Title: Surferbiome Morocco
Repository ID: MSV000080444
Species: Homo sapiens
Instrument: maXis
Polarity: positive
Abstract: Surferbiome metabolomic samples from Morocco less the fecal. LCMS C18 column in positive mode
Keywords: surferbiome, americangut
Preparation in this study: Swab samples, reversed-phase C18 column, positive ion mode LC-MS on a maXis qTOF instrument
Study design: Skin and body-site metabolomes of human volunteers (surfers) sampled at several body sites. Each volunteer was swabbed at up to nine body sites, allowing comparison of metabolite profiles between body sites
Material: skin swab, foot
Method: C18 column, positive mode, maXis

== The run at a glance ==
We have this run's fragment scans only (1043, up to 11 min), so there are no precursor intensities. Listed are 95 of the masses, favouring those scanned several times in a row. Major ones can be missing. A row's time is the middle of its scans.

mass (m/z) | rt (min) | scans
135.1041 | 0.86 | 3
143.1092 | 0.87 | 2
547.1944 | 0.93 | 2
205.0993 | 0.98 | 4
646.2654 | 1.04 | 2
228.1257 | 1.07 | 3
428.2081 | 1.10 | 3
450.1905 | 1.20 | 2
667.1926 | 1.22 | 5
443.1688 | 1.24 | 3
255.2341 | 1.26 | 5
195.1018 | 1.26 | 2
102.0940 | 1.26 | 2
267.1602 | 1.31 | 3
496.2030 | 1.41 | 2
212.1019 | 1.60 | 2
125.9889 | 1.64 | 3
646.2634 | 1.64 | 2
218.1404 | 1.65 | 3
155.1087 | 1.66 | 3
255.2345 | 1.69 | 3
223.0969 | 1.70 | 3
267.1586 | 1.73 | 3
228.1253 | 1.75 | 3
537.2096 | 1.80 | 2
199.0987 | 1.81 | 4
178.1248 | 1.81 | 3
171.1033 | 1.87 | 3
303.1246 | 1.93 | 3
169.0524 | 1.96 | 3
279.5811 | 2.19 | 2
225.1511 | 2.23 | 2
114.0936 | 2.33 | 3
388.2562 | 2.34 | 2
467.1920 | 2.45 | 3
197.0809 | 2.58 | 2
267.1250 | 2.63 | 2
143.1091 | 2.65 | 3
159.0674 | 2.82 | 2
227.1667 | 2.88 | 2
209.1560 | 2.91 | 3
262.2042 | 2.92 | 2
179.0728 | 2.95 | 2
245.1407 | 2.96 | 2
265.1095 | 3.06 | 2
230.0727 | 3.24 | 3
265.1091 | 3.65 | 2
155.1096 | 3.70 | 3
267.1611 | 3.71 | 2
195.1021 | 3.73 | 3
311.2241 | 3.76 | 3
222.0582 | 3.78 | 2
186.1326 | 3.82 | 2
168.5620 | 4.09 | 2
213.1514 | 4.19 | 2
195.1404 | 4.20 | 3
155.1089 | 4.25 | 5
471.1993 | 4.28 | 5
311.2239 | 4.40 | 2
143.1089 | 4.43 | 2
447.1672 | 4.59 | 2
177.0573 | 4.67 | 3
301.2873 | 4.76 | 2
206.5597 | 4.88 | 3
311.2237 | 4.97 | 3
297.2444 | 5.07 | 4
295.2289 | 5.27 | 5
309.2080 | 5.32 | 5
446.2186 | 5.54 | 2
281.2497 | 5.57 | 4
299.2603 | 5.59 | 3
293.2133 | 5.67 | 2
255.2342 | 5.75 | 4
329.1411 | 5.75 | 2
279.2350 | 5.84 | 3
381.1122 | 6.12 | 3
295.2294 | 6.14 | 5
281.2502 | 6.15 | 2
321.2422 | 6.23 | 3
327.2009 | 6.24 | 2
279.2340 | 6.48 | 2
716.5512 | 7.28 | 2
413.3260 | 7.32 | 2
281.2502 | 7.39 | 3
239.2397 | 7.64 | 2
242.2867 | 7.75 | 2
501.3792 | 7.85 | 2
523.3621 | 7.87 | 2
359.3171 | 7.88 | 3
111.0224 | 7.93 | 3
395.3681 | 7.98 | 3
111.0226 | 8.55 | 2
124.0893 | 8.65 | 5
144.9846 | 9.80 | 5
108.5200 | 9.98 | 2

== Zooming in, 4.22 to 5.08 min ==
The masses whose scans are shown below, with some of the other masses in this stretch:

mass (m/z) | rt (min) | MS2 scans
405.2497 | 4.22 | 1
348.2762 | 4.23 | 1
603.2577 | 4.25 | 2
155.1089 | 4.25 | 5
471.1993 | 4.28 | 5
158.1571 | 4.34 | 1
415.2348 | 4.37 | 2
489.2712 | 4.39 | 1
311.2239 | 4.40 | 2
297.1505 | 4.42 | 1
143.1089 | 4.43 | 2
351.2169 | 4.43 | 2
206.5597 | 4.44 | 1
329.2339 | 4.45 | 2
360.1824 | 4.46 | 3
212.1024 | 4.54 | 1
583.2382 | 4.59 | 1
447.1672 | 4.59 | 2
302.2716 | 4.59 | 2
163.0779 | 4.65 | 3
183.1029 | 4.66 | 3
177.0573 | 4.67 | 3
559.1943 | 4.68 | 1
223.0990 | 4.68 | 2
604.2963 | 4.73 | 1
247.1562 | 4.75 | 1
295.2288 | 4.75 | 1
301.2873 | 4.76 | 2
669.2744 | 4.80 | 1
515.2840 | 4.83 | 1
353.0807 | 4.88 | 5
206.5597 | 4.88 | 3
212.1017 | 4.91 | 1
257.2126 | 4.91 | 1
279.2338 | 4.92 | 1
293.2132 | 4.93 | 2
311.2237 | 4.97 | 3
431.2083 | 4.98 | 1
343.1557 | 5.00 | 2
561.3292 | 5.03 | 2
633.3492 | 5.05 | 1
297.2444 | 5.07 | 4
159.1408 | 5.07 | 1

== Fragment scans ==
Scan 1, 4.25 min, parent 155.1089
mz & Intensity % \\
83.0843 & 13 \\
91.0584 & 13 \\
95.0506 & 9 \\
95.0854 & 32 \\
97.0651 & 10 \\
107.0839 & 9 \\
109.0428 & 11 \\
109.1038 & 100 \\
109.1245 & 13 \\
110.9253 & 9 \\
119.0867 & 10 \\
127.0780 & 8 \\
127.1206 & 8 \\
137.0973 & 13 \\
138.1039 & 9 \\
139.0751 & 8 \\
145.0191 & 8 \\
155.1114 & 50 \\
Ion formula C9H15O2+; adduct and structure open.
Annotated peaks: 95.0506 C6H7O+ | 95.0854 C7H11+ | 97.0651 C6H9O+ | 109.1038 C8H13+ | 119.0867 C9H11+ | 127.0780 C7H11O2+ | 137.0973 C9H13O+ | 139.0751 C8H11O2+
Chance of each structure for C9H14O2 [M+H]+: 0.04 Boschnialactone, CC1CCC2CC(=O)OCC12 | 0.04 (2-Hydroxymethyl-cyclohexyl)-acetic acid lactone, O=C1CC2CCCCC2CO1 | 0.03 7-methyl-3a,4,5,6,7,7a-hexahydro-3H-1-benzofuran-2-one, CC1CCCC2CC(=O)OC12 | 0.89 other

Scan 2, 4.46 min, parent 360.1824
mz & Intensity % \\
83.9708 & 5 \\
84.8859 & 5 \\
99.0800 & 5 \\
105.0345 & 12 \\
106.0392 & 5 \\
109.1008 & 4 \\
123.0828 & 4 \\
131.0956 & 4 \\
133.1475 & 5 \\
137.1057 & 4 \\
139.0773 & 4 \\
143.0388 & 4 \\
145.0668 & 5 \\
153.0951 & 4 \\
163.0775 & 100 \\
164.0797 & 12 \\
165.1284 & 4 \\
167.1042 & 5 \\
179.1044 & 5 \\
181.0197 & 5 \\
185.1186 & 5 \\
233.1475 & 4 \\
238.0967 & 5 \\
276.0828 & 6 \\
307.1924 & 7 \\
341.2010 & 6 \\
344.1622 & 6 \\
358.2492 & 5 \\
Tentative composition C20H26NO5+.
Annotated peaks: 99.0800 C6H11O+ | 105.0345 C7H5O+ | 109.1008 C8H13+ | 123.0828 C8H11O+ | 139.0773 C8H11O2+ | 145.0668 C10H9O+ | 163.0775 C10H11O2+ | 165.1284 C11H17O+ | 185.1186 C10H17O3+

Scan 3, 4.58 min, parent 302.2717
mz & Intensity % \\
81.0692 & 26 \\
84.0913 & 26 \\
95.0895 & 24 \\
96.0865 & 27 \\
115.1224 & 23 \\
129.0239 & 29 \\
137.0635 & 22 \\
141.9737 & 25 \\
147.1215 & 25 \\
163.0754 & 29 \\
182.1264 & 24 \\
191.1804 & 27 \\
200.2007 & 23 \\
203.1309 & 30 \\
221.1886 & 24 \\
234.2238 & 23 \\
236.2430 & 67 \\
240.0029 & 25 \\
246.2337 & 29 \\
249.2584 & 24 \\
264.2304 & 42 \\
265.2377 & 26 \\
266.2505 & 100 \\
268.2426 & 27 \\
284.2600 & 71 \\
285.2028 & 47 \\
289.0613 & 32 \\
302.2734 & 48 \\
Tentative composition C17H36NO3+. Some main peaks are unassigned, so the spectrum may be mixed.

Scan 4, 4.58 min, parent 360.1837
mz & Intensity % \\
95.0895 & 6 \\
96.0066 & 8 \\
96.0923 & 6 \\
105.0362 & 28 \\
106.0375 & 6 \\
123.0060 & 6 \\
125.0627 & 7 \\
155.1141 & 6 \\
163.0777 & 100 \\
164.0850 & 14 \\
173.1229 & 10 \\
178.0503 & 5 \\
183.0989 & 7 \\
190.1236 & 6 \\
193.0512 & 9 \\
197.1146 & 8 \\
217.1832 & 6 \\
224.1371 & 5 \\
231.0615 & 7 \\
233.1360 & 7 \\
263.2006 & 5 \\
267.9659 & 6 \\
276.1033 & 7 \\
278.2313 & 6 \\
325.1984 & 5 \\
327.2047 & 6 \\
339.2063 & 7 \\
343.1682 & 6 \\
Tentative composition C20H26NO5+.
Annotated peaks: 163.0777 C10H11O2+ | 178.0503 C9H8NO3+ | 190.1236 C12H16NO+ | 193.0512 C10H9O4+ | 233.1360 C18H17+ | 276.1033 C18H14NO2+
Chance of each structure for C20H22O5 [M+NH4]+: 0.15 Di(propylene glycol) dibenzoate, CC(COCC(C)OC(=O)c1ccccc1)OC(=O)c1ccccc1 | 0.10 2-(2-benzoyloxypropoxy)propyl benzoate, CC(COC(=O)c1ccccc1)OCC(C)OC(=O)c1ccccc1 | 0.75 other

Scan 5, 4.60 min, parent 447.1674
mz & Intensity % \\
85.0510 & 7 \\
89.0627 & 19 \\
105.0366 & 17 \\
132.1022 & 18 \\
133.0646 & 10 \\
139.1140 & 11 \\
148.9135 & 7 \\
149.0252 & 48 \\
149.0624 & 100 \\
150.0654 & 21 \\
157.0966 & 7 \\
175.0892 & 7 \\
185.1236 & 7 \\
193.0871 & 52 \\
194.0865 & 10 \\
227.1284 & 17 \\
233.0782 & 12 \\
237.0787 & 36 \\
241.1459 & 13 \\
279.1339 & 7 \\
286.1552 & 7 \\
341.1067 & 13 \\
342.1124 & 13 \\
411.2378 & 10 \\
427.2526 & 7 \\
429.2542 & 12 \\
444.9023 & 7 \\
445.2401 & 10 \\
Ion C23H27O9+, likely [M+H]+ of C23H26O9; structure open. Class: Benzene and substituted derivatives.
Annotated peaks: 133.0646 C9H9O+ | 139.1140 C9H15O+ | 149.0252 C8H5O3+ | 149.0624 C9H9O2+ | 193.0871 C11H13O3+ | 227.1284 C12H19O4+ | 237.0787 C12H13O5+ | 241.1459 C13H21O4+ | 341.1067 C19H17O6+
Chance of each structure for C23H26O9 [M+H]+: 0.22 O=C(OCCOCCOC(=O)c1ccccc1C(=O)OCCOCCO)c1ccccc1 (in silico) | 0.78 other

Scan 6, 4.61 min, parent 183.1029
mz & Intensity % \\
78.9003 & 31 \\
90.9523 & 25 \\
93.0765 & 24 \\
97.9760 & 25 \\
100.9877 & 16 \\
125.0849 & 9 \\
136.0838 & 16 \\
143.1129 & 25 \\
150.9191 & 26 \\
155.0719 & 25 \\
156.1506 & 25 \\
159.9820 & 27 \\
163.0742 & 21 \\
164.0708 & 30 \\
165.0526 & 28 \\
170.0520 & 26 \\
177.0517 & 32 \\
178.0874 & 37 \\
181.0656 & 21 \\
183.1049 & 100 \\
Tentative composition C10H15O3+. A better scan would help confirm this. Some main peaks are unassigned, so the spectrum may be mixed.

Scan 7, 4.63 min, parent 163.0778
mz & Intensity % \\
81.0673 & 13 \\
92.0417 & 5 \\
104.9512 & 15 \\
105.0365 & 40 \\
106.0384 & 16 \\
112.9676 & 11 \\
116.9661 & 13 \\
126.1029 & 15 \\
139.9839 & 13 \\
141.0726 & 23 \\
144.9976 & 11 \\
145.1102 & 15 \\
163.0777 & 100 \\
Tentative composition C10H11O2+. A better scan would help confirm this. Some main peaks are unassigned, so the spectrum may be mixed.

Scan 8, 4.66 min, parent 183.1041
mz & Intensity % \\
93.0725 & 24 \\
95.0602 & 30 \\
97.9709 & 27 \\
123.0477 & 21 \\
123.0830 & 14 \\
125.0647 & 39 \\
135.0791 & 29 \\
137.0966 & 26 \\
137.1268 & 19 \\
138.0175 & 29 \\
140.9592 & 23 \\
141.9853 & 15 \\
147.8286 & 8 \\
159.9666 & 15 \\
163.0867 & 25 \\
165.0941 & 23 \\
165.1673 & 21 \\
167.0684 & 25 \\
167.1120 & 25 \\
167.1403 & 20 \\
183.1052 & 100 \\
Tentative composition C10H15O3+. A better scan would help confirm this. Some main peaks are unassigned, so the spectrum may be mixed.

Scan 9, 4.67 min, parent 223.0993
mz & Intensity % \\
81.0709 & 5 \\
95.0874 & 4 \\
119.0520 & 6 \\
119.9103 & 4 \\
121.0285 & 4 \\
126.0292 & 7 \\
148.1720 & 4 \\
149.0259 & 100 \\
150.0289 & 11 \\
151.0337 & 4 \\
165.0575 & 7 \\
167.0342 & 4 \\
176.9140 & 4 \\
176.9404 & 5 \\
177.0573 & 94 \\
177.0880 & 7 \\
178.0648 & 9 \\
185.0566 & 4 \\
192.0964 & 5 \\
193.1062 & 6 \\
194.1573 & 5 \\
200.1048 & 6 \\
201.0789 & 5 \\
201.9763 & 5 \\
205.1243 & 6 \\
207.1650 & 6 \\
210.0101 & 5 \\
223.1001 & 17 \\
[M+H]+ of C12H14O4, probably Diethyl phthalate, CCOC(=O)c1ccccc1C(=O)OCC. A better scan would help confirm this.
Annotated peaks: 81.0709 C6H9+ | 95.0874 C7H11+ | 149.0259 C8H5O3+ | 165.0575 C9H9O3+ | 167.0342 C8H7O4+ | 177.0573 C10H9O3+ | 223.1001 C12H15O4+ precursor
Chance of each structure for C12H14O4 [M+H]+: 0.89 Diethyl phthalate, CCOC(=O)c1ccccc1C(=O)OCC | 0.11 other

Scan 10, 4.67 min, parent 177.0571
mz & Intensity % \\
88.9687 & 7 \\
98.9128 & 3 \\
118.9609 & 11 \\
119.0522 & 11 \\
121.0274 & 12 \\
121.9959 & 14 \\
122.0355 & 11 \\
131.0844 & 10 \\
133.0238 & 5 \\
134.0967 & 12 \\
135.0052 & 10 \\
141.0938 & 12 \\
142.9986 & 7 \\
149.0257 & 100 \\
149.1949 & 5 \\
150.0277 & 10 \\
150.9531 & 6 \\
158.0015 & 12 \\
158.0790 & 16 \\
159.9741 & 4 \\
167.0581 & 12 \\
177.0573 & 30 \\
Ion formula C10H9O3+; adduct and structure open. A better scan would help confirm this.

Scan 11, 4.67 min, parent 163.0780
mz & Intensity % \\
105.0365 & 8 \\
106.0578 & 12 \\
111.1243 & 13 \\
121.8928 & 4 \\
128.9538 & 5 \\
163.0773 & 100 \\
Tentative composition C10H11O2+. A better scan would help confirm this.

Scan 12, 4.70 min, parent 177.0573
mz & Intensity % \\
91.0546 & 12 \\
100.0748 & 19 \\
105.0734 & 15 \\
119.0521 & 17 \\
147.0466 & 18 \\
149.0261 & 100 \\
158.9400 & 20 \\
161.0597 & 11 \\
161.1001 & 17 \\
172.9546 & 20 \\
Tentatively Monoethyl phthalate, CCOC(=O)c1ccccc1C(=O)O (C10H10O4, [M+H-H2O]+). A better scan would help confirm this.
Annotated peaks: 91.0546 C7H7+ | 147.0466 C9H7O2+ | 149.0261 C8H5O3+
Chance of each structure for C10H10O4 [M+H-H2O]+: 0.70 Monoethyl phthalate, CCOC(=O)c1ccccc1C(=O)O | 0.30 other

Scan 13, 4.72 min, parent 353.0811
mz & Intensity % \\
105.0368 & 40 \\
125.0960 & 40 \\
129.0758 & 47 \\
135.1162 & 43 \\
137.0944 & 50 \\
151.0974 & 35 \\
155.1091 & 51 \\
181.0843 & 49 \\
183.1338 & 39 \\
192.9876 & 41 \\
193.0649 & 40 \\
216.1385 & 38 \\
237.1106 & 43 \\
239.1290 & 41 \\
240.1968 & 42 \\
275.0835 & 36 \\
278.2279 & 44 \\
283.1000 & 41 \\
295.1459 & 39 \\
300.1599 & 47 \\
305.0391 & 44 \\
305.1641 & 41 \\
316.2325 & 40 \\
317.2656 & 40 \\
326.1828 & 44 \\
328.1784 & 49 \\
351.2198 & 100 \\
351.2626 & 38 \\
Tentative composition C18H18KO5+. Another ion of the same compound would help confirm this. Some main peaks are unassigned, so the spectrum may be mixed.

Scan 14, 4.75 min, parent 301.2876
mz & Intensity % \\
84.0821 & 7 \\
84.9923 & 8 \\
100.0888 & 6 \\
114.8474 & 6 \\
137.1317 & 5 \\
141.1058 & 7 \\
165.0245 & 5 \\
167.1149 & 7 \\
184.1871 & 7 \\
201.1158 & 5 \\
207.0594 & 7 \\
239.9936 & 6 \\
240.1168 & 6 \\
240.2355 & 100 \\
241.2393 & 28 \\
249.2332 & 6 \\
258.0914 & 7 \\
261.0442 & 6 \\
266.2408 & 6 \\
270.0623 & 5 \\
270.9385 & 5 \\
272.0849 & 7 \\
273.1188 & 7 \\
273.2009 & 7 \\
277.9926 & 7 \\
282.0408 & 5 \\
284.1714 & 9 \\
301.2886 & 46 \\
Ion C17H37N2O2+, likely [M+H]+ of C17H36N2O2; structure open. A better scan would help confirm this.
Annotated peaks: 84.0821 C5H10N+ | 240.2355 C15H30NO+ | 249.2332 C16H29N2+ | 301.2886 C17H37N2O2+ precursor
Chance of each structure: 0.27 lauramidopropyl dimethylamine oxide, CCCCCCCCCCCC(=O)NCCC[N+](C)(C)[O-] as [M+H]+ | 0.05 N-[3-(1-hydroxyethylamino)propyl]dodecanamide, CCCCCCCCCCCC(=O)NCCCNC(C)O as [M+H]+ | 0.04 N-[3-(2-hydroxyethylamino)propyl]dodecanamide, CCCCCCCCCCCC(=O)NCCCNCCO as [M+H]+ | 0.04 3-(dodecanoylamino)propyl-hydroxy-dimethylazanium, CCCCCCCCCCCC(=O)NCCC[N+](C)(C)O as [M]+ | 0.03 N-[2-(2-hydroxyethylamino)ethyl]tridecanamide, CCCCCCCCCCCCC(=O)NCCNCCO as [M+H]+ | 0.57 other

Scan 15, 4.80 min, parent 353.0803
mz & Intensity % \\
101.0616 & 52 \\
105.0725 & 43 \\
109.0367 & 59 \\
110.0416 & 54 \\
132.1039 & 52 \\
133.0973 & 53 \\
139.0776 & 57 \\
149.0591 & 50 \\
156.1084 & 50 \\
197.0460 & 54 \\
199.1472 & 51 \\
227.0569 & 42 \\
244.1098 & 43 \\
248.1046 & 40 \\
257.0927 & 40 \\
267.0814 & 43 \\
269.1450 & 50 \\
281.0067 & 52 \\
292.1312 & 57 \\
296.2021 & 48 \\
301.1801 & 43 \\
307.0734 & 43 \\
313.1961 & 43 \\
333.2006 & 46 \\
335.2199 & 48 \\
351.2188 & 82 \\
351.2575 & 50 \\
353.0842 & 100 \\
Tentative composition C18H18KO5+. Another ion of the same compound would help confirm this. Some main peaks are unassigned, so the spectrum may be mixed.

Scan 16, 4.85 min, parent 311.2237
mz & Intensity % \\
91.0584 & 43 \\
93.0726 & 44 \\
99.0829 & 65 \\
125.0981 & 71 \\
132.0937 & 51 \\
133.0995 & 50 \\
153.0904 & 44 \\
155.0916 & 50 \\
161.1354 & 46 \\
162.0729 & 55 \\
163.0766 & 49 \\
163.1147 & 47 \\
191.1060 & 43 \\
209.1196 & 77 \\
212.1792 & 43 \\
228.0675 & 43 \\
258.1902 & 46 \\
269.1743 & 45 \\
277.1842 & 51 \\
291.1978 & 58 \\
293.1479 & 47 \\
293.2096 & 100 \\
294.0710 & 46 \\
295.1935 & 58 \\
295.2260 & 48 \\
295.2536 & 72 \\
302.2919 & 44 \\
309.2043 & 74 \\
Tentative composition C18H31O4+.

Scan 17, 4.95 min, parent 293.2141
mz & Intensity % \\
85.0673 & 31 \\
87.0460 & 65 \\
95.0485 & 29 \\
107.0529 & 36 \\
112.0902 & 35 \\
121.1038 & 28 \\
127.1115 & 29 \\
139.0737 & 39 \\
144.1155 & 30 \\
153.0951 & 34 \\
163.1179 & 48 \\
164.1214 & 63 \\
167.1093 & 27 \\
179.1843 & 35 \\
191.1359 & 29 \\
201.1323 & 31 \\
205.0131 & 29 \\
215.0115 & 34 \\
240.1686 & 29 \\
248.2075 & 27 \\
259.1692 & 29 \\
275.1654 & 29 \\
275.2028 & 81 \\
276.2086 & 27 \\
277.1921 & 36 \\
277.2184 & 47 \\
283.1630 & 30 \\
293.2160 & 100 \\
Tentative composition C18H29O3+.

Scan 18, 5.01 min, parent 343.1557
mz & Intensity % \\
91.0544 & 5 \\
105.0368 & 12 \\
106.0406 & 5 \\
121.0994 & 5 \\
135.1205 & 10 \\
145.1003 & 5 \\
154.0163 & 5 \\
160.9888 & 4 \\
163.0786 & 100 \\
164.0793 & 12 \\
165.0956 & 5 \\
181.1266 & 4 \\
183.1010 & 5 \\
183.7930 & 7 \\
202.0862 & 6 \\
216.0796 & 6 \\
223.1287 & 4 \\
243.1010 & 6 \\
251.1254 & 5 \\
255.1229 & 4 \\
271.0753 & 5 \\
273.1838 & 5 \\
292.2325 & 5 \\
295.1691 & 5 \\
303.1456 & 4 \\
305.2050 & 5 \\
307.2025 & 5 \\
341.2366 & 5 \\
Ion formula C20H23O5+; adduct and structure open. Some main peaks are unassigned, so the spectrum may be mixed.

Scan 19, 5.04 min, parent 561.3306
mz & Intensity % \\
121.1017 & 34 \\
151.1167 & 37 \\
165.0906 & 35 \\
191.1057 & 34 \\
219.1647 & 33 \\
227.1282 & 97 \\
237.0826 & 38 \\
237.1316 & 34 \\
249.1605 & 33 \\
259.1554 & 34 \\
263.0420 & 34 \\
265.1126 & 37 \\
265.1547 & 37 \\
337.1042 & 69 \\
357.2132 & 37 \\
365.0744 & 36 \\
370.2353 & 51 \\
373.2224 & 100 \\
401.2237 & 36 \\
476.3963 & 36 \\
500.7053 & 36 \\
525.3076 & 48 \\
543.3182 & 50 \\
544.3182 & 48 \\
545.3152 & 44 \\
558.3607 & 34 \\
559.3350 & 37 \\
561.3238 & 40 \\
Ion formula C28H49O11+; adduct and structure open. A better scan would help confirm this.

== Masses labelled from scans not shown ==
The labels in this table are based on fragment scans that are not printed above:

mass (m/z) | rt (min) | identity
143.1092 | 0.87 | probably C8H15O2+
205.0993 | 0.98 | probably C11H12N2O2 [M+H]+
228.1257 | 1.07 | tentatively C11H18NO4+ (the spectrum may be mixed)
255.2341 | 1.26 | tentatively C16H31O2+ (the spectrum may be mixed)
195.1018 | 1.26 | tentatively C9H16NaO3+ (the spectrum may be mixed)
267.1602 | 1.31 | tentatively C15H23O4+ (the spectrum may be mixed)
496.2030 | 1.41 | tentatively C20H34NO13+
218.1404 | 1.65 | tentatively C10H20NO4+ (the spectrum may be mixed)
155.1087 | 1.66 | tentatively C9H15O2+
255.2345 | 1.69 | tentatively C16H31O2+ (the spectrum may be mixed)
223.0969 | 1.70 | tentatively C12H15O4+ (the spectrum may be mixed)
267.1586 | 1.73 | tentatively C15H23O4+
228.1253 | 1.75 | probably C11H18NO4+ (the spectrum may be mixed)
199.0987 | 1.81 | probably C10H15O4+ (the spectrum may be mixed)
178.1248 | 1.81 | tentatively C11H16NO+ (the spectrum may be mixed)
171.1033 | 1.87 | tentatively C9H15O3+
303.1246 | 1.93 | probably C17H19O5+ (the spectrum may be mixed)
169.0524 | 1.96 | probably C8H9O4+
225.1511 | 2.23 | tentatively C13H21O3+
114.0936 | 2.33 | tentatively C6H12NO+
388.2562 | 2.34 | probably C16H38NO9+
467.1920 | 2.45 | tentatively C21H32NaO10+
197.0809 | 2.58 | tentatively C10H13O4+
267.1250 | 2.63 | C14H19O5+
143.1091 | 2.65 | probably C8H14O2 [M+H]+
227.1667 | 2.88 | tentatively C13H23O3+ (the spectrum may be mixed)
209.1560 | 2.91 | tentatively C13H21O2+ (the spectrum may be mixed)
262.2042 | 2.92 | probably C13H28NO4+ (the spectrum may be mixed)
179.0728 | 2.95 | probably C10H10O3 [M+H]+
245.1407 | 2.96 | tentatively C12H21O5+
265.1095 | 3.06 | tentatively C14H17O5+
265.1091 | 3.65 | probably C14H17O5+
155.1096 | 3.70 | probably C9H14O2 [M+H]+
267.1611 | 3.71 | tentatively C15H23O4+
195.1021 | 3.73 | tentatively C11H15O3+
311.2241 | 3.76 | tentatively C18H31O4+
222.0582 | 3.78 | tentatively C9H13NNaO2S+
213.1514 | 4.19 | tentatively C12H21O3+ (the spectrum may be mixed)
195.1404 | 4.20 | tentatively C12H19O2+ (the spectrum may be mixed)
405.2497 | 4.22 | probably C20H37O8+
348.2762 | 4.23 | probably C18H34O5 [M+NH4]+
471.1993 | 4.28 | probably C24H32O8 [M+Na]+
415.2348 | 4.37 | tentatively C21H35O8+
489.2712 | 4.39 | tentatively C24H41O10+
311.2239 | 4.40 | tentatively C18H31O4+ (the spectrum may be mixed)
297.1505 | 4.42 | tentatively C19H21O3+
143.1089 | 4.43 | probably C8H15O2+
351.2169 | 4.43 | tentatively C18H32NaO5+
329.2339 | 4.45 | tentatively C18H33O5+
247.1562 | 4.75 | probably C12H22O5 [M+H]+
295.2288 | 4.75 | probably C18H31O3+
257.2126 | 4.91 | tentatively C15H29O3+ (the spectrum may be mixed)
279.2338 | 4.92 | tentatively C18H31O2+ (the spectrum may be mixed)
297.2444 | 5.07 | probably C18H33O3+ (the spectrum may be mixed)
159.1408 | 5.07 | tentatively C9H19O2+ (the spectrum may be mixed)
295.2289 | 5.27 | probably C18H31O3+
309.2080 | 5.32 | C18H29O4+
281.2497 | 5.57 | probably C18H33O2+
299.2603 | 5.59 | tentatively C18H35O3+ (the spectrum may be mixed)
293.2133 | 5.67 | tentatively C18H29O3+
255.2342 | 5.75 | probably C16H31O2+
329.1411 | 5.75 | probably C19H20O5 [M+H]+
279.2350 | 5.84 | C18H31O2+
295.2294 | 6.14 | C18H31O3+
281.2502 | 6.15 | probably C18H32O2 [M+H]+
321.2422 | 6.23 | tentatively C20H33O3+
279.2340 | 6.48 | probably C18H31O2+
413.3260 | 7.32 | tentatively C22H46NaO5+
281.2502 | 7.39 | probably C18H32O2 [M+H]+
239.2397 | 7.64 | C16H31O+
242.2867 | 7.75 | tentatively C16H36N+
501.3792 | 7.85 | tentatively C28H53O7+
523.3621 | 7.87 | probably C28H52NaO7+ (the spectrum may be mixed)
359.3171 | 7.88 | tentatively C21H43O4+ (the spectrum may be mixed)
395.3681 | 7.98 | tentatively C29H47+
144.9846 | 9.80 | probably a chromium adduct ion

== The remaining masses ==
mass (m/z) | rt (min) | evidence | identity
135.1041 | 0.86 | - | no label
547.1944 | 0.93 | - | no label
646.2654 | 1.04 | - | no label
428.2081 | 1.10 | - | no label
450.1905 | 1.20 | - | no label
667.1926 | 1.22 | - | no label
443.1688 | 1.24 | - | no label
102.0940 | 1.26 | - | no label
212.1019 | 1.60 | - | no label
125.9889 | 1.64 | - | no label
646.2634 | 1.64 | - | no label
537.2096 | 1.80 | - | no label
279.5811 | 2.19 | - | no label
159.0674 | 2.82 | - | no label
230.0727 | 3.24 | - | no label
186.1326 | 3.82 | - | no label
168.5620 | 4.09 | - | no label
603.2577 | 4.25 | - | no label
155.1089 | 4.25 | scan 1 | C9H15O2+
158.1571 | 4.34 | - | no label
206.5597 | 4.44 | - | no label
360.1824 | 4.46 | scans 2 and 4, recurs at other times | tentatively C20H26NO5+ (perhaps background, or a peak's tail)
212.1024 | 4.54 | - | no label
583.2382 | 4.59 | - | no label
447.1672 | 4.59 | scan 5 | probably C23H26O9 [M+H]+
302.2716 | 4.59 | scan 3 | tentatively C17H36NO3+ (the spectrum may be mixed)
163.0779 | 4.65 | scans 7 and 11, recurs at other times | tentatively C10H11O2+ (the spectrum may be mixed) (perhaps background, or a peak's tail)
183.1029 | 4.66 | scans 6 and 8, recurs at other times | tentatively C10H15O3+ (the spectrum may be mixed) (perhaps background, or a peak's tail)
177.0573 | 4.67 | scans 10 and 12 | tentatively Monoethyl phthalate, C10H10O4 [M+H-H2O]+, usually a lab contaminant
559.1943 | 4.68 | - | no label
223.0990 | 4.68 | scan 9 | likely Diethyl phthalate, C12H14O4 [M+H]+, usually a lab contaminant
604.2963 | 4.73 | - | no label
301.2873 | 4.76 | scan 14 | probably C17H36N2O2 [M+H]+
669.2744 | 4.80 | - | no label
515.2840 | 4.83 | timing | probably [2M+Na]+ of the molecule that gives 247.1562 (C12H22O5)
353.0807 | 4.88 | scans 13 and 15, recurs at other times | tentatively C18H18KO5+ (the spectrum may be mixed) (perhaps background, or a peak's tail)
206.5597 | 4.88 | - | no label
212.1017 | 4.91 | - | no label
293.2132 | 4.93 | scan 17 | tentatively C18H29O3+
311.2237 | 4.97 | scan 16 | tentatively C18H31O4+
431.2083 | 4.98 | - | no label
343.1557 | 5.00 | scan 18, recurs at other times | probably C20H23O5+ (the spectrum may be mixed) (perhaps background, or a peak's tail)
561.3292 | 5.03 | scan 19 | probably C28H49O11+
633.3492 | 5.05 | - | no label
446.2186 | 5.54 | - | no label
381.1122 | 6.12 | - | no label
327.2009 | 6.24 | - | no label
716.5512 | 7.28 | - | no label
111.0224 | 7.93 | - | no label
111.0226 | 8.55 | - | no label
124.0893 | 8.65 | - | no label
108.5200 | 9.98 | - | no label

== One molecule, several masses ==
- At 4.75 min, 2 masses probably come from one molecule, C12H22O5: 247.1562 [M+H]+ and 515.2840 [2M+Na]+.